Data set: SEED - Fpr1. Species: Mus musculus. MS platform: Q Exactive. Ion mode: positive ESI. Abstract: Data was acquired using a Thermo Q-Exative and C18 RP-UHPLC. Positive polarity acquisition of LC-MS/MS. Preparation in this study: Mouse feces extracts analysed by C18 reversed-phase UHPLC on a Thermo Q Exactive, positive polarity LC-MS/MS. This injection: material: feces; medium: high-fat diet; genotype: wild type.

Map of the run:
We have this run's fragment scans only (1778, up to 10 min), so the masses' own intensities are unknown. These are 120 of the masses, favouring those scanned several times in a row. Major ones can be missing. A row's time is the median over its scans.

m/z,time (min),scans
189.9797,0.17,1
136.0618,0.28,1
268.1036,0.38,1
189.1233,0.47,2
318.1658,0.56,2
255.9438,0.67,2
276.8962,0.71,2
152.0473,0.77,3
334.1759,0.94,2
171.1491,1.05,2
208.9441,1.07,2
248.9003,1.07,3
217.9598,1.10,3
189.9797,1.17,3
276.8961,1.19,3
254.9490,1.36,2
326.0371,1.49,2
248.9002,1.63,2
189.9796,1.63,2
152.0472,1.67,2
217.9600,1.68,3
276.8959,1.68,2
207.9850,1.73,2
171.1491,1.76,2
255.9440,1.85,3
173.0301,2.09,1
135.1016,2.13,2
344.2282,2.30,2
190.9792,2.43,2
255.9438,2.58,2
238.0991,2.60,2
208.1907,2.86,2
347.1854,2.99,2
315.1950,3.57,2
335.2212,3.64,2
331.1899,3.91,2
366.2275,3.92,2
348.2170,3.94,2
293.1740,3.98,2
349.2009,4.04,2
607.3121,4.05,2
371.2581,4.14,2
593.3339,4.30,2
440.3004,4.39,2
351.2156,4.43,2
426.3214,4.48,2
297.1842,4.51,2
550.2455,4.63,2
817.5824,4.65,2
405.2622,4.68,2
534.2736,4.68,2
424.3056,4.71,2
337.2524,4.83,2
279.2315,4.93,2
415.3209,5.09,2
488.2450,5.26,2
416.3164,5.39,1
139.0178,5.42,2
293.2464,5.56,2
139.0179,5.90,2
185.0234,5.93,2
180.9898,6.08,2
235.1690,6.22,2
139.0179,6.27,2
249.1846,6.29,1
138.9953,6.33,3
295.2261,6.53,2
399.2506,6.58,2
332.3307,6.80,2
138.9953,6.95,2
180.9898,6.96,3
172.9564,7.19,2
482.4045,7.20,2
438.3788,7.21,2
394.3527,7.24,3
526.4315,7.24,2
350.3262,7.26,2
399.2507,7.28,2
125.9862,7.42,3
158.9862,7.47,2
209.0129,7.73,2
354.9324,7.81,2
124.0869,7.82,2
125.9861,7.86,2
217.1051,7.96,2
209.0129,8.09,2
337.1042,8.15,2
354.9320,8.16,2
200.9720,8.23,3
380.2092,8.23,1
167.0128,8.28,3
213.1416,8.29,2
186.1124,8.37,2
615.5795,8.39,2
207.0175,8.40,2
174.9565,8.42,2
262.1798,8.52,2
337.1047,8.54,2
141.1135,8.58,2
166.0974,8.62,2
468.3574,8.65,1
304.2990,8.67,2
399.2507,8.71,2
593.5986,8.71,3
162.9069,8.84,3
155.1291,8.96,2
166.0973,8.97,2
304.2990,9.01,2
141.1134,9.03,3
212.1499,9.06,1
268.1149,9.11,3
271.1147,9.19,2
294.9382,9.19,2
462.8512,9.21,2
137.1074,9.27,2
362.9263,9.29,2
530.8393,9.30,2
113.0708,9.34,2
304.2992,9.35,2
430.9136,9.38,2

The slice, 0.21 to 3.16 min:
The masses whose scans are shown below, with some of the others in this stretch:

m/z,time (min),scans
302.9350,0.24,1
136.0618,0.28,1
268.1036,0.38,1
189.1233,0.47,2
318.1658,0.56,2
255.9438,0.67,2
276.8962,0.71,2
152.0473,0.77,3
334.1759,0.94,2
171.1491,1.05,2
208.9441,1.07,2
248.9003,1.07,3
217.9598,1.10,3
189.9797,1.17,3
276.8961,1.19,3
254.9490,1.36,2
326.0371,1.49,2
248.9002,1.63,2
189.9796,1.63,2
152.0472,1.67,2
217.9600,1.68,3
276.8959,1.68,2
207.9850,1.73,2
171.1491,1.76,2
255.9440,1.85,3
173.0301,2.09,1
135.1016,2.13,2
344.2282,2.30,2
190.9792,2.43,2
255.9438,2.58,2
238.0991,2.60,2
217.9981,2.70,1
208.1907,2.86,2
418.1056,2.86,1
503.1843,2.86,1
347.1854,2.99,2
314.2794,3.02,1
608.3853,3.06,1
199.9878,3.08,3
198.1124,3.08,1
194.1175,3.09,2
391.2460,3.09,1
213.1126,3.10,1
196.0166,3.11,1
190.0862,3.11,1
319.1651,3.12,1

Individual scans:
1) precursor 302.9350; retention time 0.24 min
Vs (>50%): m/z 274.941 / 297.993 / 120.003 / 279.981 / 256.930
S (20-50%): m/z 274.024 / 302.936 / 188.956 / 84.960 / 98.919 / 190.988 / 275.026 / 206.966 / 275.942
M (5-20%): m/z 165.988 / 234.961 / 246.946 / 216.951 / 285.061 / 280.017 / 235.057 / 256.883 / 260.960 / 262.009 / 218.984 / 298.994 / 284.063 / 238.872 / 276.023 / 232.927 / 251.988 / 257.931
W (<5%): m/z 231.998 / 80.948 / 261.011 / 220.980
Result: Neutral losses: CO to 274.941, CH2O2 to 256.930.

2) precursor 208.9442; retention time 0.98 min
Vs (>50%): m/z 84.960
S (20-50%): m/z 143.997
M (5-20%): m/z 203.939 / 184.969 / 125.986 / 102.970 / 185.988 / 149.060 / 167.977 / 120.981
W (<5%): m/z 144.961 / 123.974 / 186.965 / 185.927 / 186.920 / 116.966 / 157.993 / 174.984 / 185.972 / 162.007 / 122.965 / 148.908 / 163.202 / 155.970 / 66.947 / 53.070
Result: Likely inorganic or metal-containing ion.

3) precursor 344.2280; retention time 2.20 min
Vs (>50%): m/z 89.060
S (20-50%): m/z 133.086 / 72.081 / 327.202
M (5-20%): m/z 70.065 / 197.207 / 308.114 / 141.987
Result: Ion formula probably C14H34NO8+.
Assigned peaks:
- 327.202 C14H31O8+ (loss of NH3)
- 133.086 C6H13O3+
- 89.060 C4H9O2+

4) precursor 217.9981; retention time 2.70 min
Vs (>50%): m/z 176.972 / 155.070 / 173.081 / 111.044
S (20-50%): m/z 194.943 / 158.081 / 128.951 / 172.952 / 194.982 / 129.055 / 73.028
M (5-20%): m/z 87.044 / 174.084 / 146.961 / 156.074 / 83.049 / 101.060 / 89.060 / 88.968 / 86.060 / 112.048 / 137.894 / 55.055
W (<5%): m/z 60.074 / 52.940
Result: Likely inorganic or metal-containing ion.

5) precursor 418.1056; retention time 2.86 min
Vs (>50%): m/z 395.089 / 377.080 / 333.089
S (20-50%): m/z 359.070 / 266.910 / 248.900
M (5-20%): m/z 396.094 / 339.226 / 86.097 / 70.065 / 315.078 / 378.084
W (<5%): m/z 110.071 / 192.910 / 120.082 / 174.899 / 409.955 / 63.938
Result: Low-mass fragments fit 86.097 C5H12N+, 70.065 C4H8N+.

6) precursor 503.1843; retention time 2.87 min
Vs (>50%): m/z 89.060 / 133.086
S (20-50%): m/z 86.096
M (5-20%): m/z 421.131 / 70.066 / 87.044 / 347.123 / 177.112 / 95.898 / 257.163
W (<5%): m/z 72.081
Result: Low-mass fragments fit 133.086 C6H13O3+, 89.060 C4H9O2+, 87.044 C4H7O2+, 86.096 C5H12N+, 70.066 C4H8N+. Often a marker: 133.086 (polyethylene glycol unit), 89.060 (polyethylene glycol unit), 86.096 (leucine or isoleucine immonium); isomers are possible. Formula candidates: C25H31N2O7S+ 0.49.

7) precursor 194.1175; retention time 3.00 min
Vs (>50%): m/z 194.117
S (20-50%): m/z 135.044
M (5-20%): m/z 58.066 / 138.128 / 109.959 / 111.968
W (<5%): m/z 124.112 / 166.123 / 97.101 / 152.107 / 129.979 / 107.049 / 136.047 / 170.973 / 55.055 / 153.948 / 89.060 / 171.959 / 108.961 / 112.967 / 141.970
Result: [M]+ of C11H16NO2; best candidate, uncertain: (4-carboxyphenyl)methyl-trimethylazanium, C[N+](C)(C)Cc1ccc(C(=O)O)cc1.
Assigned peaks:
- 194.117 C11H16NO2+ (precursor)
- 166.123 C10H16NO+ (loss of CO)
- 152.107 C9H14NO+ (loss of C2H2O)
- 138.128 C9H16N+ (loss of C2O2)
- 135.044 C8H7O2+ (loss of C3H9N)
- 124.112 C8H14N+ (loss of C3H2O2)
- 107.049 C7H7O+ (loss of C4H9NO)
- 97.101 C7H13+ (loss of C4H3NO2)
- 58.066 C3H8N+
Structure candidates for C11H16NO2 [M]+, most likely first:
- (4-carboxyphenyl)methyl-trimethylazanium, C[N+](C)(C)Cc1ccc(C(=O)O)cc1 0.54
- (3-carboxyphenyl)methyl-trimethylazanium, C[N+](C)(C)Cc1cccc(C(=O)O)c1 0.06
- something else 0.40

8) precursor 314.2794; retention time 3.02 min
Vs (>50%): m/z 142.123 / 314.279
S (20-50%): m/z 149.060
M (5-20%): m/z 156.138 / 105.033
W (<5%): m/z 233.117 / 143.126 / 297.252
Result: Formula candidates: C17H36N3O2+ 0.87. If right, neutral C17H35N3O2, [M+H]+. Under C17H36N3O2+: fragment formulas: 156.138 C9H18NO+, 149.060 C9H9O2+, 142.123 C8H16NO+, 105.033 C7H5O+.

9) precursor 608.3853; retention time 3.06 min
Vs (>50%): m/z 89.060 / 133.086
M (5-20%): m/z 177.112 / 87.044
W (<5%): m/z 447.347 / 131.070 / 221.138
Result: Level 3: C26H54O14 | [M+NH4]+ | HO-PEG13-OH or isomer | OCCOCCOCCOCCOCCOCCOCCOCCOCCOCCOCCOCCOCCO.
Assigned peaks:
- 221.138 C10H21O5+
- 177.112 C8H17O4+
- 133.086 C6H13O3+
- 89.060 C4H9O2+
- 87.044 C4H7O2+

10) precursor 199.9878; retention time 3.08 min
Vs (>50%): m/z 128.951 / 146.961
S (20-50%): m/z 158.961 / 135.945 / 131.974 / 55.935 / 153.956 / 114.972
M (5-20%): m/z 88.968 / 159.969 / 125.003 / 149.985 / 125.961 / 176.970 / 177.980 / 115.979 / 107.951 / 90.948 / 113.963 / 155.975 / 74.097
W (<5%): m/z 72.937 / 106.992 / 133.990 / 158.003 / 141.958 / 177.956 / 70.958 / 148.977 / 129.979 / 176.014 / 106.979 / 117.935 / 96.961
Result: Likely inorganic or metal-containing ion.

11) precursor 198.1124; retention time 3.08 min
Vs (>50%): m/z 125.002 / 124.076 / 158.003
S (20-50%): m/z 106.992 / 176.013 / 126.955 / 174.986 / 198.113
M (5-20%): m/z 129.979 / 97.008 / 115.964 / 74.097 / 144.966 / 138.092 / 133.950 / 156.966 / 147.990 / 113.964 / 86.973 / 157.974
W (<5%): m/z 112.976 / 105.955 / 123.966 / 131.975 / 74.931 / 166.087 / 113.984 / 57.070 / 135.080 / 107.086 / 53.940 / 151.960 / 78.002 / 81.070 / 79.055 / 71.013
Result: Ion formula C10H16NO3+; adduct and structure open. A better scan would help confirm this. Much of the strong signal is not assigned to this ion.

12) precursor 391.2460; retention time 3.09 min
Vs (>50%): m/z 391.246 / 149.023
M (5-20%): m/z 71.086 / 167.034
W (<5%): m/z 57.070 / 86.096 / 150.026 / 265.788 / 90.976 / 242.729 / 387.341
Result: Ion formula probably C21H36NaO5+. The call may need more than this one scan.
Assigned peaks:
- 391.246 C21H36NaO5+ (precursor)
- 167.034 C8H7O4+
- 149.023 C8H5O3+
- 71.086 C5H11+
- 57.070 C4H9+
Structure candidates for C21H36O5 [M+Na]+, most likely first:
- 1,2r-diacetoxy-4r-hydroxy-n-heptadeca-16-yne, C#CCCCCCCCCCCCC(O)CC(COC(C)=O)OC(C)=O 0.05
- [(2R,4R)-2-acetyloxy-1-hydroxyheptadec-16-yn-4-yl] acetate, C#CCCCCCCCCCCCC(CC(CO)OC(C)=O)OC(C)=O 0.05
- something else 0.90

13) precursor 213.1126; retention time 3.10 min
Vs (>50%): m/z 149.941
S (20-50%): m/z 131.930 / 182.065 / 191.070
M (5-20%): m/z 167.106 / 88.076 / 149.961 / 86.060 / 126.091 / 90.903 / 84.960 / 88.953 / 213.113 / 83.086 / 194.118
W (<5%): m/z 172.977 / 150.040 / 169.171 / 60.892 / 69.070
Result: Ion formula C11H17O4+; adduct and structure open. A better scan would help confirm this. Much of the strong signal is not assigned to this ion.

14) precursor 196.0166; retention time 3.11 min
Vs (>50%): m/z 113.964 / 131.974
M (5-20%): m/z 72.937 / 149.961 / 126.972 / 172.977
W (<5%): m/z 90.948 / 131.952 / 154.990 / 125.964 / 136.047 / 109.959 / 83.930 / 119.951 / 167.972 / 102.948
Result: Likely inorganic or metal-containing ion.

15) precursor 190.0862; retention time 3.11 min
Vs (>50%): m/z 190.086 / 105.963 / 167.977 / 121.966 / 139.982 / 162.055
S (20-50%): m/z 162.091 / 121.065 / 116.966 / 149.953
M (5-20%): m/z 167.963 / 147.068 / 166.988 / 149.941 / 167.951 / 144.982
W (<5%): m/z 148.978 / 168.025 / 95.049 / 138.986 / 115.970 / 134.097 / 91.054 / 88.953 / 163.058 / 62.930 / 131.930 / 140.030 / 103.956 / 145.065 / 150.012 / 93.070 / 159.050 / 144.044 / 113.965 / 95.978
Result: Ion formula probably C11H12NO2+. A better scan would help confirm this. Much of the strong signal is not assigned to this ion.

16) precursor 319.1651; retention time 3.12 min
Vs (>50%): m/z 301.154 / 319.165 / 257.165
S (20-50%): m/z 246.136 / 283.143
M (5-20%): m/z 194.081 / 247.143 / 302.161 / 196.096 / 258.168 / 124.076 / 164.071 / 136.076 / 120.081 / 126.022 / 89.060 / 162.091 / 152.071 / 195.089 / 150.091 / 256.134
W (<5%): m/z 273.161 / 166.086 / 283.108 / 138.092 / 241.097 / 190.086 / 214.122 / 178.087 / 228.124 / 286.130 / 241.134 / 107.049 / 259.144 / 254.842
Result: Ion C17H23N2O4+, likely [M+H]+ of C17H22N2O4; structure open.
Assigned peaks:
- 319.165 C17H23N2O4+ (precursor)
- 301.154 C17H21N2O3+ (loss of H2O)
- 283.143 C17H19N2O2+ (loss of 2 H2O)
- 257.165 C16H21N2O+ (loss of CH2O3)
- 256.134 C16H18NO2+ (loss of CH5NO2)
- 247.143 C14H19N2O2+ (loss of C3H4O2)
- 246.136 C14H18N2O2+•
- 196.096 C10H14NO3+
- 194.081 C10H12NO3+
- 164.071 C9H10NO2+
- 162.091 C10H12NO+
- 152.071 C8H10NO2+
- 150.091 C9H12NO+
- 136.076 C8H10NO+
- 124.076 C7H10NO+
- 120.081 C8H10N+

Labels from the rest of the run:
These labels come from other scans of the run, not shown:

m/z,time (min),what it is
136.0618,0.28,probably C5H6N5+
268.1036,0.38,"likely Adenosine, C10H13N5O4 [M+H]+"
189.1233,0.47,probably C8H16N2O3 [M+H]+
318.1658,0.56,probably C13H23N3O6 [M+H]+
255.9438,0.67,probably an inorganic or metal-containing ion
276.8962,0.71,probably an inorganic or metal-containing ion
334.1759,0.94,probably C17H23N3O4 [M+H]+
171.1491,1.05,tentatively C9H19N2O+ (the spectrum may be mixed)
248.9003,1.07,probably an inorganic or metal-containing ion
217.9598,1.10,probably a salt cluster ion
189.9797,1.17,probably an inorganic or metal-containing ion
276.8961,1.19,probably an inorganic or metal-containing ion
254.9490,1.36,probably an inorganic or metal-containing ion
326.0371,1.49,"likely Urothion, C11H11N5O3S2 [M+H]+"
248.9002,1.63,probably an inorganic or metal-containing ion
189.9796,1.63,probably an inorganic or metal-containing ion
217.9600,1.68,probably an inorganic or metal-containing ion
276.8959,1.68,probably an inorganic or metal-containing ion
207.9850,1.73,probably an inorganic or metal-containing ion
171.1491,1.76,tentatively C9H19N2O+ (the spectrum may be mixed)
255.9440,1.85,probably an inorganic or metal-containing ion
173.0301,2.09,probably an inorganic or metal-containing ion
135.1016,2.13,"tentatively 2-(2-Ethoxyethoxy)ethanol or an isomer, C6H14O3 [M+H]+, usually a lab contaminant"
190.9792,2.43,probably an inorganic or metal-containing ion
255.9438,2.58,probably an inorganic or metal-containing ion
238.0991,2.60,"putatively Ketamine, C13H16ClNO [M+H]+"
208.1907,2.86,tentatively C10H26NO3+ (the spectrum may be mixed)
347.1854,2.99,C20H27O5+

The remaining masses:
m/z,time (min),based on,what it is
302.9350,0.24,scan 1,unlabelled
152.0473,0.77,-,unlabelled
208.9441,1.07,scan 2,probably an inorganic or metal-containing ion
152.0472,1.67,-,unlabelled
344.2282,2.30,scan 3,tentatively C14H34NO8+
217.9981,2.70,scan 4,probably an inorganic or metal-containing ion
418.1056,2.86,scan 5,unlabelled
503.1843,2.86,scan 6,unlabelled
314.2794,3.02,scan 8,unlabelled
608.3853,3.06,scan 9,"tentatively HO-PEG13-OH or an isomer, C26H54O14 [M+NH4]+, usually a lab contaminant"
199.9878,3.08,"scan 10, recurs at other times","probably an inorganic or metal-containing ion (perhaps background, or a peak's tail)"
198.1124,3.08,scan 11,probably C10H16NO3+ (the spectrum may be mixed)
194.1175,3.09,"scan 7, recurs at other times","tentatively (4-carboxyphenyl)methyl-trimethylazanium, C11H16NO2 [M]+, usually a lab contaminant (perhaps background, or a peak's tail)"
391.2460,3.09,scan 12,tentatively C21H36NaO5+
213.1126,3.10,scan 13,probably C11H17O4+ (the spectrum may be mixed)
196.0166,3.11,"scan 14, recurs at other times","probably an inorganic or metal-containing ion (perhaps background, or a peak's tail)"
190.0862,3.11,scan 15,tentatively C11H12NO2+ (the spectrum may be mixed)
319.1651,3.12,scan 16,probably C17H22N2O4 [M+H]+